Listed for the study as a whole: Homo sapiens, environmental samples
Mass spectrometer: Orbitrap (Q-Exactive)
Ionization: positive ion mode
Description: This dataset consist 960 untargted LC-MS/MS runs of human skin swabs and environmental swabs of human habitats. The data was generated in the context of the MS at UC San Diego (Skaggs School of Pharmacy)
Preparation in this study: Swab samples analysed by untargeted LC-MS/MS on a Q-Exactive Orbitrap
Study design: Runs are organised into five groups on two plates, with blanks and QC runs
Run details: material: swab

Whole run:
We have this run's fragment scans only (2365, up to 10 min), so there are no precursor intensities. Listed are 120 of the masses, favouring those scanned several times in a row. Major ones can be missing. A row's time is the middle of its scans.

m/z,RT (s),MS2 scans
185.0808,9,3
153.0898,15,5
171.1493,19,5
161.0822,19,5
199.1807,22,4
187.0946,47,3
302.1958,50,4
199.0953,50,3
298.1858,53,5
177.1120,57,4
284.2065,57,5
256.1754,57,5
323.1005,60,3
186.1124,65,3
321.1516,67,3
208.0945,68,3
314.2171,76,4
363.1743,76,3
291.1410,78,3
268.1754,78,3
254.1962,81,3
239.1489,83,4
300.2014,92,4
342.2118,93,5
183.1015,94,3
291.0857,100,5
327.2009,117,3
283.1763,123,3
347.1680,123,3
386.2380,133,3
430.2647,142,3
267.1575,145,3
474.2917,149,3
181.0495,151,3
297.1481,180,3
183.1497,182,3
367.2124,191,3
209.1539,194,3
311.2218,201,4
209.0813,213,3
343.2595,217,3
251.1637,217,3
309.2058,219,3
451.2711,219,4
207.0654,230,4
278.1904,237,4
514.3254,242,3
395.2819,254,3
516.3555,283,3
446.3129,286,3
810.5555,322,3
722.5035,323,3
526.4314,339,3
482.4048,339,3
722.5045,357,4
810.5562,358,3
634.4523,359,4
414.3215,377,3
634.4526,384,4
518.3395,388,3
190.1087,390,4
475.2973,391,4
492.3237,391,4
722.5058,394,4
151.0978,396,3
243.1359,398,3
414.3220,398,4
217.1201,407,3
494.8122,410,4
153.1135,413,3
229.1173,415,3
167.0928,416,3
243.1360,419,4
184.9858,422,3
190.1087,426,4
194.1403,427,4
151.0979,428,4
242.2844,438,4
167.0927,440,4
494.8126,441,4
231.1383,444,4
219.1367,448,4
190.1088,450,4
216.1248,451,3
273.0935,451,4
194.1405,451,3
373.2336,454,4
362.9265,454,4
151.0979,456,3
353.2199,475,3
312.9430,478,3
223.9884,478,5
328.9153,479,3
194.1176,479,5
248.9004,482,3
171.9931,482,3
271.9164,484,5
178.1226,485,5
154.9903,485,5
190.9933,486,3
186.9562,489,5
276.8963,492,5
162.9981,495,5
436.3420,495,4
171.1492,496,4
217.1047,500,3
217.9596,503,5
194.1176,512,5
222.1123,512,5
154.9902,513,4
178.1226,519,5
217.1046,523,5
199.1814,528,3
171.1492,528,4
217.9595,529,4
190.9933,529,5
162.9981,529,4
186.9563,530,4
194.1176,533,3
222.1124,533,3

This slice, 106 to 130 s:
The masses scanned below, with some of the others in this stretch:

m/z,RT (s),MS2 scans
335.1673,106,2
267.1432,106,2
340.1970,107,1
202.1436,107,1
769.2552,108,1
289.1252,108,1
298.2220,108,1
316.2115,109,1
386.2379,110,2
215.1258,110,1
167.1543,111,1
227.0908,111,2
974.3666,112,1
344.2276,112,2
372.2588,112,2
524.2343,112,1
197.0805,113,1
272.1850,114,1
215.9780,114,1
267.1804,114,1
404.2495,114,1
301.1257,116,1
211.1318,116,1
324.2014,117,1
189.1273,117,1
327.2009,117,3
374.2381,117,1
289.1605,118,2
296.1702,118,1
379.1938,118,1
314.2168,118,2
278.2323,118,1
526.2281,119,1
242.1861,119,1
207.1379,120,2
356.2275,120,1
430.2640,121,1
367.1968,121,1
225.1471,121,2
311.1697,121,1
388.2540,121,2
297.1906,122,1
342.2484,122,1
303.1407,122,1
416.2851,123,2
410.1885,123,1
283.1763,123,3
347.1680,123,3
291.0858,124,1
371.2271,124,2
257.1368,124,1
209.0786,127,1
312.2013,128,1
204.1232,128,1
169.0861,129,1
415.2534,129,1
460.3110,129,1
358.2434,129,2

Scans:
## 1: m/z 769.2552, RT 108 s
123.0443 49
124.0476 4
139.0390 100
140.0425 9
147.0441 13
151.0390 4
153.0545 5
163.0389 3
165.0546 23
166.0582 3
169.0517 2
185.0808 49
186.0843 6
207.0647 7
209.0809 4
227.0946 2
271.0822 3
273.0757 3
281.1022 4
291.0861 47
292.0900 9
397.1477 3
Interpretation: Tentative composition C35H45O19+.
Annotated peaks:
291.0861 = C15H15O6+
207.0647 = C11H11O4+
185.0808 = C9H13O4+
165.0546 = C9H9O3+
153.0545 = C8H9O3+
147.0441 = C9H7O2+
139.0390 = C7H7O3+
123.0443 = C7H7O2+

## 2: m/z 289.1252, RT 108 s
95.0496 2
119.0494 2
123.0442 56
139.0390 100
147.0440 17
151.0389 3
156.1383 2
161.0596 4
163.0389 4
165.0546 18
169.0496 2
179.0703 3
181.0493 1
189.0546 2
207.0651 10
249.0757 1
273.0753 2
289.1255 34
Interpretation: C11H22NaO7+; most likely C11H22O7 as [M+Na]+. No structure assigned. This ion alone may not settle the call.
Annotated peaks:
289.1255 = C11H22NaO7+ (precursor)
165.0546 = C9H9O3+
161.0596 = C10H9O2+
147.0440 = C9H7O2+
139.0390 = C7H7O3+
123.0442 = C7H7O2+

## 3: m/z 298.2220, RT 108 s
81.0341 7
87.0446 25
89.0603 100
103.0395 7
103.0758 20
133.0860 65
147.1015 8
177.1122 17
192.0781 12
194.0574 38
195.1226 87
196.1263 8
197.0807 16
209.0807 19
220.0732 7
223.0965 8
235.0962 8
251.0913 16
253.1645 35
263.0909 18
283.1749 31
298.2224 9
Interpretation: C13H32NO6+; most likely C13H28O6 as [M+NH4]+. No structure assigned.
Annotated peaks:
298.2224 = C13H32NO6+ (precursor)
253.1645 = C11H25O6+ (C2H7N lost)
195.1226 = C8H19O5+
147.1015 = C7H15O3+
103.0758 = C5H11O2+
103.0395 = C4H7O3+
89.0603 = C4H9O2+
87.0446 = C4H7O2+
81.0341 = C5H5O+

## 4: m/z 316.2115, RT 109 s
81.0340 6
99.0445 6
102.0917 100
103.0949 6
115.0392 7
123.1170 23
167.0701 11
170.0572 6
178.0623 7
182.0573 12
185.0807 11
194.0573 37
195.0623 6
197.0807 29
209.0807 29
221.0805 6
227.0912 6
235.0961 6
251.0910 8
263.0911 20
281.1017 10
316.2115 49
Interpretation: C16H30NO5+; most likely C16H29NO5 as [M+H]+. No structure assigned. This scan alone may not settle the call.
Annotated peaks:
316.2115 = C16H30NO5+ (precursor)
185.0807 = C9H13O4+
167.0701 = C9H11O3+
123.1170 = C9H15+
115.0392 = C5H7O3+
102.0917 = C5H12NO+
99.0445 = C5H7O2+
81.0340 = C5H5O+
Possible structures for C16H29NO5 [M+H]+ (probability):
COC(=O)CCC(=O)OCCN1C(C)(C)CC(O)CC1(C)C, p=0.14
other, p=0.86

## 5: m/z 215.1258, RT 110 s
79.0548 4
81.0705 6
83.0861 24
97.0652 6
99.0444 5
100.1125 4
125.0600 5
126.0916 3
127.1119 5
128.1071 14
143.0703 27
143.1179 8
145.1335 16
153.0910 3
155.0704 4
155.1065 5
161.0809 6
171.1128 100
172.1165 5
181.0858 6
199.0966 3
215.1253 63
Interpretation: Tentative composition C7H15N6O2+. Possibly formed in the source.

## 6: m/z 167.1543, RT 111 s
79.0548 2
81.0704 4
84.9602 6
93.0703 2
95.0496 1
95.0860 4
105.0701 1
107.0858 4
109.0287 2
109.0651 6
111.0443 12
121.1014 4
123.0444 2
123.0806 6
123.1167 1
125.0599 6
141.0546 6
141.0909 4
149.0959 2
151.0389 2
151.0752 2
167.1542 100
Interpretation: Tentative composition C10H19N2+. This spectrum alone may not be enough to confirm it.

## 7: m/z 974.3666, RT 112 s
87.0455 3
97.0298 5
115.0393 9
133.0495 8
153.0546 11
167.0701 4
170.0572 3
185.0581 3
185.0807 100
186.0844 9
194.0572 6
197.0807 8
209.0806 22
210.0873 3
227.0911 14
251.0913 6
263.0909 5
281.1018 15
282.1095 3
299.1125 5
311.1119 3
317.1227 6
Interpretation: Tentative composition C40H64NO26+.
Annotated peaks:
317.1227 = C14H21O8+
299.1125 = C14H19O7+
281.1018 = C14H17O6+
263.0909 = C14H15O5+
251.0913 = C13H15O5+
227.0911 = C11H15O5+
209.0806 = C11H13O4+
197.0807 = C10H13O4+
185.0807 = C9H13O4+
153.0546 = C8H9O3+
133.0495 = C5H9O4+
115.0393 = C5H7O3+

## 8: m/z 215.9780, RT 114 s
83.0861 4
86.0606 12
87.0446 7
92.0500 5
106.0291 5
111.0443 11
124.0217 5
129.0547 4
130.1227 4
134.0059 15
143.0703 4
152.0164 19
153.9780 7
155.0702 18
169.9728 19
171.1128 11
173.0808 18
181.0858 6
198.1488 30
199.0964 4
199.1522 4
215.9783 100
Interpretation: The ion is C7H6NO3S2+.

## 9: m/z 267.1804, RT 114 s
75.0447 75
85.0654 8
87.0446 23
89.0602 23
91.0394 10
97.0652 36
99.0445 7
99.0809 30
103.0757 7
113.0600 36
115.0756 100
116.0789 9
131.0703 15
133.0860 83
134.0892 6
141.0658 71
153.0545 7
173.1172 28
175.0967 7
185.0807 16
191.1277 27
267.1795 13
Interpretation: C12H27O6+; most likely C12H26O6 as [M+H]+. No structure assigned.
Annotated peaks:
267.1795 = C12H27O6+ (precursor)
191.1277 = C9H19O4+ (C3H8O2 lost)
173.1172 = C9H17O3+
131.0703 = C6H11O3+
115.0756 = C6H11O2+
113.0600 = C6H9O2+
103.0757 = C5H11O2+
99.0809 = C6H11O+
99.0445 = C5H7O2+
97.0652 = C6H9O+
91.0394 = C3H7O3+
89.0602 = C4H9O2+
87.0446 = C4H7O2+
85.0654 = C5H9O+
75.0447 = C3H7O2+
Possible structures for C12H26O6 [M+H]+ (probability):
1-[2,3-bis(2-hydroxypropoxy)propoxy]propan-2-ol, CC(O)COCC(COCC(C)O)OCC(C)O, p=0.17
CC(O)COCC(O)COCC(C)OCC(C)O (in silico), p=0.07
3-[2,3-bis(3-hydroxypropoxy)propoxy]propan-1-ol, OCCCOCC(COCCCO)OCCCO, p=0.04
2-[2,3-bis(2-hydroxypropoxy)propoxy]propan-1-ol, CC(O)COCC(COC(C)CO)OCC(C)O, p=0.04
other, p=0.68

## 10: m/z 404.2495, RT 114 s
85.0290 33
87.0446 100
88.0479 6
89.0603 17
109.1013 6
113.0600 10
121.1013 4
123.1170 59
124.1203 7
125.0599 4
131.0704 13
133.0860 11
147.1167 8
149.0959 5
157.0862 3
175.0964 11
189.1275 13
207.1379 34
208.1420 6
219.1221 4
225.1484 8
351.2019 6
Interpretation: Tentative composition C16H38NO10+. This ion alone may not settle the call.
Annotated peaks:
351.2019 = C16H31O8+ (2 H2O + NH3 lost)
225.1484 = C13H21O3+
207.1379 = C13H19O2+
189.1275 = C13H17O+
175.0964 = C8H15O4+
149.0959 = C10H13O+
147.1167 = C11H15+
131.0704 = C6H11O3+
123.1170 = C9H15+
121.1013 = C9H13+
113.0600 = C6H9O2+
109.1013 = C8H13+
89.0603 = C4H9O2+
87.0446 = C4H7O2+
85.0290 = C4H5O2+

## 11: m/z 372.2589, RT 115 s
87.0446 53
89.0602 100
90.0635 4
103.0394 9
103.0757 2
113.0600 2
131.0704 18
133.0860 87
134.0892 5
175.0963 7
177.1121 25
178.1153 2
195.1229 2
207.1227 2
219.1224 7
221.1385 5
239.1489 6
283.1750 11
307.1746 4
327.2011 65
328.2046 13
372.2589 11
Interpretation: C16H38NO8+; most likely C16H34O8 as [M+NH4]+. No structure assigned.
Annotated peaks:
372.2589 = C16H38NO8+ (precursor)
327.2011 = C14H31O8+ (C2H7N lost)
283.1750 = C12H27O7+ (C4H11NO lost)
239.1489 = C10H23O6+
177.1121 = C8H17O4+
175.0963 = C8H15O4+
131.0704 = C6H11O3+
103.0394 = C4H7O3+
89.0602 = C4H9O2+
87.0446 = C4H7O2+

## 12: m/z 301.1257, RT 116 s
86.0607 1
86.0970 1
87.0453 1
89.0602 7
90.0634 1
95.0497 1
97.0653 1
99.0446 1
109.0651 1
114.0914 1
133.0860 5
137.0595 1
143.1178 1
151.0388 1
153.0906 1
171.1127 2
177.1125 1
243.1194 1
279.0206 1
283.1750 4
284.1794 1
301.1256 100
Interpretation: Tentatively 1,4,7,10,13,16-hexaoxacyclooctadecan-2-one, O=C1COCCOCCOCCOCCOCCO1 (C12H22O7, [M+Na]+). This ion alone may not settle the call.
Annotated peaks:
301.1256 = C12H22NaO7+ (precursor)
177.1125 = C8H17O4+
153.0906 = C9H13O2+
151.0388 = C8H7O3+
137.0595 = C8H9O2+
109.0651 = C7H9O+
99.0446 = C5H7O2+
97.0653 = C6H9O+
95.0497 = C6H7O+
89.0602 = C4H9O2+

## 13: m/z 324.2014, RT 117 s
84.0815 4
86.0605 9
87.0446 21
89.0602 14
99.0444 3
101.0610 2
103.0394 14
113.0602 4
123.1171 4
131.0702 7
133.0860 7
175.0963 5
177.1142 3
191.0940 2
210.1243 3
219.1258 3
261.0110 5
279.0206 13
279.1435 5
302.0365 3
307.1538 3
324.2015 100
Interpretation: The ion is C14H30NO7+. This ion alone may not settle the call.
Annotated peaks:
324.2015 = C14H30NO7+ (precursor)
279.1435 = C12H23O7+ (C2H7N lost)
219.1258 = C13H17NO2+•
191.0940 = C11H13NO2+•
177.1142 = C11H15NO+•
175.0963 = C8H15O4+
131.0702 = C6H11O3+
123.1171 = C9H15+
113.0602 = C6H9O2+
103.0394 = C4H7O3+
99.0444 = C5H7O2+
89.0602 = C4H9O2+
87.0446 = C4H7O2+
86.0605 = C4H8NO+
84.0815 = C5H10N+

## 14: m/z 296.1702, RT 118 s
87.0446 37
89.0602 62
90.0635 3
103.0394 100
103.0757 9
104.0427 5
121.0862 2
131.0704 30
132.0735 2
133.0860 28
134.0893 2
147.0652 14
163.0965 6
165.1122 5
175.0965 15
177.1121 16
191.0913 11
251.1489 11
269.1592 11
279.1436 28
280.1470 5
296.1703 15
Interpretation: Elutes with scan 12, and the two masses fit one molecule, C12H22O7, as [M+Na]+ there and [M+NH4]+ here. Tentatively 1,4,7,10,13,16-hexaoxacyclooctadecan-2-one, O=C1COCCOCCOCCOCCOCCO1 (C12H22O7, [M+NH4]+).
Annotated peaks:
296.1703 = C12H26NO7+ (precursor)
279.1436 = C12H23O7+ (NH3 lost)
269.1592 = C11H25O7+ (HCN lost)
251.1489 = C11H23O6+ (CH3NO lost)
191.0913 = C8H15O5+
177.1121 = C8H17O4+
175.0965 = C8H15O4+
165.1122 = C7H17O4+
163.0965 = C7H15O4+
147.0652 = C6H11O4+
131.0704 = C6H11O3+
103.0757 = C5H11O2+
103.0394 = C4H7O3+
89.0602 = C4H9O2+
87.0446 = C4H7O2+
Possible structures for C12H22O7 [M+NH4]+ (probability):
1,4,7,10,13,16-hexaoxacyclooctadecan-2-one, O=C1COCCOCCOCCOCCOCCO1, p=0.66
other, p=0.34

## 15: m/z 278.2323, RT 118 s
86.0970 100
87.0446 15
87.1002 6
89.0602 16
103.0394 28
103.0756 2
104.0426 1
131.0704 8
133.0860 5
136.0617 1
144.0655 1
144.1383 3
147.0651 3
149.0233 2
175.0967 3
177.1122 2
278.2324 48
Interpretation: Tentative composition C14H32NO4+.
Annotated peaks:
278.2324 = C14H32NO4+ (precursor)
131.0704 = C6H11O3+
103.0394 = C4H7O3+
87.0446 = C4H7O2+
86.0970 = C5H12N+

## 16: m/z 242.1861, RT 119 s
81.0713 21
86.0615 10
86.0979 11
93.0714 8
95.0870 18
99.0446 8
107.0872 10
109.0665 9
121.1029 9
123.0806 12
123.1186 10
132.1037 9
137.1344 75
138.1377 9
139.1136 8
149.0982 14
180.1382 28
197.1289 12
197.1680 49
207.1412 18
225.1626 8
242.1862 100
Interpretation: Tentative composition C12H24N3O2+. This ion alone may not settle the call.

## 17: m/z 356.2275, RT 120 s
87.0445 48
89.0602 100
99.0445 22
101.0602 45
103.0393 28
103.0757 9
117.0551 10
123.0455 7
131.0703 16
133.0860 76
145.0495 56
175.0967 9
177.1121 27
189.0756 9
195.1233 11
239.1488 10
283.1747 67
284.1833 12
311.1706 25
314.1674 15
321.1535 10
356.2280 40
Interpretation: Tentative composition C15H34NO8+.
Annotated peaks:
356.2280 = C15H34NO8+ (precursor)
311.1706 = C13H27O8+ (C2H7N lost)
283.1747 = C12H27O7+ (C3H7NO lost)
239.1488 = C10H23O6+
195.1233 = C8H19O5+
189.0756 = C8H13O5+
177.1121 = C8H17O4+
175.0967 = C8H15O4+
145.0495 = C6H9O4+
131.0703 = C6H11O3+
117.0551 = C5H9O3+
103.0757 = C5H11O2+
103.0393 = C4H7O3+
101.0602 = C5H9O2+
99.0445 = C5H7O2+
89.0602 = C4H9O2+
87.0445 = C4H7O2+
Possible structures for C15H30O8 [M+NH4]+ (probability):
CCOC(=O)CCOCCOCCOCCOCCOCCO, p=0.06
O=CCCOCCOCCOCCOCCOCCOCCO (in silico), p=0.05
OCCOCCOCCOCCOCCOCCOCC1CO1, p=0.04
other, p=0.85

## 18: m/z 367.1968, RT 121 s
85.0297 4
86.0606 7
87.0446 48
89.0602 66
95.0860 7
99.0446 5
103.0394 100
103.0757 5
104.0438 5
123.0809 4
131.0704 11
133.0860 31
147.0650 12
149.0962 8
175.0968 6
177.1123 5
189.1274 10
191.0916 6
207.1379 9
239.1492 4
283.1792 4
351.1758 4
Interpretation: C16H31O9+; most likely C16H30O9 as [M+H]+. No structure assigned.
Annotated peaks:
207.1379 = C13H19O2+
191.0916 = C8H15O5+
189.1274 = C13H17O+
177.1123 = C8H17O4+
175.0968 = C8H15O4+
149.0962 = C10H13O+
147.0650 = C6H11O4+
131.0704 = C6H11O3+
103.0757 = C5H11O2+
103.0394 = C4H7O3+
99.0446 = C5H7O2+
95.0860 = C7H11+
89.0602 = C4H9O2+
87.0446 = C4H7O2+
Possible structures for C16H30O9 [M+H]+ (probability):
O=C1COCCOCCOCCOCCOCCOCCOCCO1 (in silico), p=0.17
other, p=0.83

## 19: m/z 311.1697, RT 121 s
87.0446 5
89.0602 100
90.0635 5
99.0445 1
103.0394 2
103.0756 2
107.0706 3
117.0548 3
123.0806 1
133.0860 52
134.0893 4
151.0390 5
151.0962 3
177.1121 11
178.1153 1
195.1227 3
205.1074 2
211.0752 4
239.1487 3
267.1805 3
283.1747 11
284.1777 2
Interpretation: Tentatively O=COCCOCCOCCOCCOCCOCCO (C13H26O8, [M+H]+).
Annotated peaks:
283.1747 = C12H27O7+ (CO lost)
177.1121 = C8H17O4+
151.0390 = C8H7O3+
89.0602 = C4H9O2+
87.0446 = C4H7O2+
Possible structures for C13H26O8 [M+H]+ (probability):
O=COCCOCCOCCOCCOCCOCCO, p=0.69
other, p=0.31

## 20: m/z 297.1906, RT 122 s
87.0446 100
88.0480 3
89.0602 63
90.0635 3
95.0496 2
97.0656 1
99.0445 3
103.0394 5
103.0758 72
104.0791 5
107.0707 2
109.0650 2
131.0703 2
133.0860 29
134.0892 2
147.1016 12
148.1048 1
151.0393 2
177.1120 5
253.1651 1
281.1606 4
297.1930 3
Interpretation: Tentatively hexaethylene glycol monomethyl ether, COCCOCCOCCOCCOCCOCCO (C13H28O7, [M+H]+).
Annotated peaks:
297.1930 = C13H29O7+ (precursor)
177.1120 = C8H17O4+
147.1016 = C7H15O3+
103.0758 = C5H11O2+
103.0394 = C4H7O3+
89.0602 = C4H9O2+
87.0446 = C4H7O2+
Possible structures for C13H28O7 [M+H]+ (probability):
hexaethylene glycol monomethyl ether, COCCOCCOCCOCCOCCOCCO, p=0.59
other, p=0.41

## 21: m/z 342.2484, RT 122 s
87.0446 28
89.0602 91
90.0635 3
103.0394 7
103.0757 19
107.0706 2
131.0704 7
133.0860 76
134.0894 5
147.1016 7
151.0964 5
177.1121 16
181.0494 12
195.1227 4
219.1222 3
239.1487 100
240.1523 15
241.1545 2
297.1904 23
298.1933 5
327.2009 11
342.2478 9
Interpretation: C15H36NO7+; most likely C15H32O7 as [M+NH4]+. No structure assigned.
Annotated peaks:
342.2478 = C15H36NO7+ (precursor)
297.1904 = C13H29O7+ (C2H7N lost)
239.1487 = C10H23O6+
177.1121 = C8H17O4+
151.0964 = C6H15O4+
147.1016 = C7H15O3+
131.0704 = C6H11O3+
103.0757 = C5H11O2+
103.0394 = C4H7O3+
89.0602 = C4H9O2+
87.0446 = C4H7O2+

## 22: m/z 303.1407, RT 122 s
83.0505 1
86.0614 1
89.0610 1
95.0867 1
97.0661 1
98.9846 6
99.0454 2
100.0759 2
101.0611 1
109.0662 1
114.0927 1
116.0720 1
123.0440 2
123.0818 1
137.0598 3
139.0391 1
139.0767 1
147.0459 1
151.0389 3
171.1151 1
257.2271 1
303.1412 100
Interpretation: Small ions: 100.0759 C5H10NO+. No formula scored well. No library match.

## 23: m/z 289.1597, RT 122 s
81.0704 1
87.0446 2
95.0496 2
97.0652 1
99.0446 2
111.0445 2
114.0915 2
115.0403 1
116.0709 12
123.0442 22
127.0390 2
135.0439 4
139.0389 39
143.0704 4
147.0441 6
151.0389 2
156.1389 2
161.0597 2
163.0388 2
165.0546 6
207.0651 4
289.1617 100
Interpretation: Small ions: 143.0704 C7H11O3+, 116.0709 C5H10NO2+, 99.0446 C5H7O2+, 95.0496 C6H7O+. No formula scored well. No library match.

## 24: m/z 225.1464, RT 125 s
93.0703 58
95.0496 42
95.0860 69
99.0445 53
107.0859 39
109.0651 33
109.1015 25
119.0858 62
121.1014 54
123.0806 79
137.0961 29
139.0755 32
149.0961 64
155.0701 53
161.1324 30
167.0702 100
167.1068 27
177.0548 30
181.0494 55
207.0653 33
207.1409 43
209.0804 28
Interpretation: Small ions: 149.0961 C10H13O+. No formula scored well. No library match.

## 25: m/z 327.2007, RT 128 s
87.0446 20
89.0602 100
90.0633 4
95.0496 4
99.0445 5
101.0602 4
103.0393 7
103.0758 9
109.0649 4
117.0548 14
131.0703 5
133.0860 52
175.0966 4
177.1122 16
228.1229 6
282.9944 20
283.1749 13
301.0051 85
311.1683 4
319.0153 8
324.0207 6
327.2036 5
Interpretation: Tentatively heptaethylene glycol, OCCOCCOCCOCCOCCOCCOCCO (C14H30O8, [M+H]+).
Annotated peaks:
327.2036 = C14H31O8+ (precursor)
283.1749 = C12H27O7+ (C2H4O lost)
177.1122 = C8H17O4+
175.0966 = C8H15O4+
131.0703 = C6H11O3+
117.0548 = C5H9O3+
109.0649 = C7H9O+
103.0758 = C5H11O2+
103.0393 = C4H7O3+
101.0602 = C5H9O2+
99.0445 = C5H7O2+
89.0602 = C4H9O2+
87.0446 = C4H7O2+
Possible structures for C14H30O8 [M+H]+ (probability):
heptaethylene glycol, OCCOCCOCCOCCOCCOCCOCCO, p=0.62
other, p=0.38

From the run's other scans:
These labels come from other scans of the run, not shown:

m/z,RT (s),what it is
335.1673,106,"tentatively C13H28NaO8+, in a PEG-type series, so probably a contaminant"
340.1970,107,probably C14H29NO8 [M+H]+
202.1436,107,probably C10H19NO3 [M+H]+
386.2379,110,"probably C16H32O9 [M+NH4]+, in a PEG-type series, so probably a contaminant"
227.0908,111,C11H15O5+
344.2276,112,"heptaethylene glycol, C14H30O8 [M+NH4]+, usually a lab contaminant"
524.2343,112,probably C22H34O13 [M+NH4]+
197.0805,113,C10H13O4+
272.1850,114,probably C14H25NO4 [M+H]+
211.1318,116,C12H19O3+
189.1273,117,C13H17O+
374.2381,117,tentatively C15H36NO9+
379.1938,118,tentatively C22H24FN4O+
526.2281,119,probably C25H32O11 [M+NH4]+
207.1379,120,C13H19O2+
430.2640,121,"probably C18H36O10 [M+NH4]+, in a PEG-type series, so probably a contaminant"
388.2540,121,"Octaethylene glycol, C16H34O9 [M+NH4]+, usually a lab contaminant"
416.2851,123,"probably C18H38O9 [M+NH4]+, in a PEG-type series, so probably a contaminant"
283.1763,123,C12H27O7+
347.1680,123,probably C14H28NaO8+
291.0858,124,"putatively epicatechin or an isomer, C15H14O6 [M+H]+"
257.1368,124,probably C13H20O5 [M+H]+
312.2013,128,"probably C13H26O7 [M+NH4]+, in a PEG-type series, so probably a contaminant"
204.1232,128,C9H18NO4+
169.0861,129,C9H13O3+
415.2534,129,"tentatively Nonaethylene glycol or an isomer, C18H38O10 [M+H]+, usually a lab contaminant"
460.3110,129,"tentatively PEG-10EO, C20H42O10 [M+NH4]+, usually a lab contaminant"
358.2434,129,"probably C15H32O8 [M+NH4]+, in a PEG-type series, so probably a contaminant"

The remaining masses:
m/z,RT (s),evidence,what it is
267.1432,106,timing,probably [M+H]+ of the molecule that gives 289.1252 (C11H22O7)
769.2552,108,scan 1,tentatively C35H45O19+
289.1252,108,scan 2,probably C11H22O7 [M+Na]+
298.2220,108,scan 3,probably C13H28O6 [M+NH4]+
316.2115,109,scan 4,probably C16H29NO5 [M+H]+
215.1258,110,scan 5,tentatively C7H15N6O2+
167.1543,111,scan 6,tentatively C10H19N2+
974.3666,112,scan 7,tentatively C40H64NO26+
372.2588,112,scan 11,"probably C16H34O8 [M+NH4]+, in a PEG-type series, so probably a contaminant"
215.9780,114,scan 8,probably C7H6NO3S2+
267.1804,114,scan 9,probably C12H26O6 [M+H]+
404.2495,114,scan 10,tentatively C16H38NO10+
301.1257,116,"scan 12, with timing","probably [M+Na]+ of the molecule that gives 296.1702 (tentatively 1,4,7,10,13,16-hexaoxacyclooctadecan-2-one), usually a lab contaminant"
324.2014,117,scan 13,probably C14H30NO7+
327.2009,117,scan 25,"tentatively heptaethylene glycol, C14H30O8 [M+H]+, usually a lab contaminant"
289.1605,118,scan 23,no label
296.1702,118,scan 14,"tentatively 1,4,7,10,13,16-hexaoxacyclooctadecan-2-one, C12H22O7 [M+NH4]+, usually a lab contaminant"
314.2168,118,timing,"probably [M+NH4]+ of the molecule that gives 297.1906 (tentatively hexaethylene glycol monomethyl ether), usually a lab contaminant"
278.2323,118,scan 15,tentatively C14H32NO4+
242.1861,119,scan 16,tentatively C12H24N3O2+
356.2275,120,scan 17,"tentatively C15H34NO8+, in a PEG-type series, so probably a contaminant"
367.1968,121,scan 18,probably C16H30O9 [M+H]+
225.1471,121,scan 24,no label
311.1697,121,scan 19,"tentatively O=COCCOCCOCCOCCOCCOCCO, C13H26O8 [M+H]+, usually a lab contaminant"
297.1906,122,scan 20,"tentatively hexaethylene glycol monomethyl ether, C13H28O7 [M+H]+, usually a lab contaminant"
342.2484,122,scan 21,probably C15H32O7 [M+NH4]+
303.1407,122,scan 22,no label
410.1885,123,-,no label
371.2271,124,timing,"probably [M+H]+ of the molecule that gives 388.2540 (Octaethylene glycol), usually a lab contaminant"
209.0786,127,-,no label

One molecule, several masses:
- At 108 s, 2 masses probably come from one molecule, C11H22O7: 289.1252 [M+Na]+ and 267.1432 [M+H]+.
- At 118 s, 2 masses probably come from one molecule, tentatively 1,4,7,10,13,16-hexaoxacyclooctadecan-2-one (C12H22O7), usually a lab contaminant: 296.1702 [M+NH4]+ and 301.1257 [M+Na]+.
- At 121 s, 2 masses probably come from one molecule, Octaethylene glycol (C16H34O9), usually a lab contaminant: 388.2540 [M+NH4]+ and 371.2271 [M+H]+.
- At 122 s, 2 masses probably come from one molecule, tentatively hexaethylene glycol monomethyl ether (C13H28O7), usually a lab contaminant: 297.1906 [M+H]+ and 314.2168 [M+NH4]+.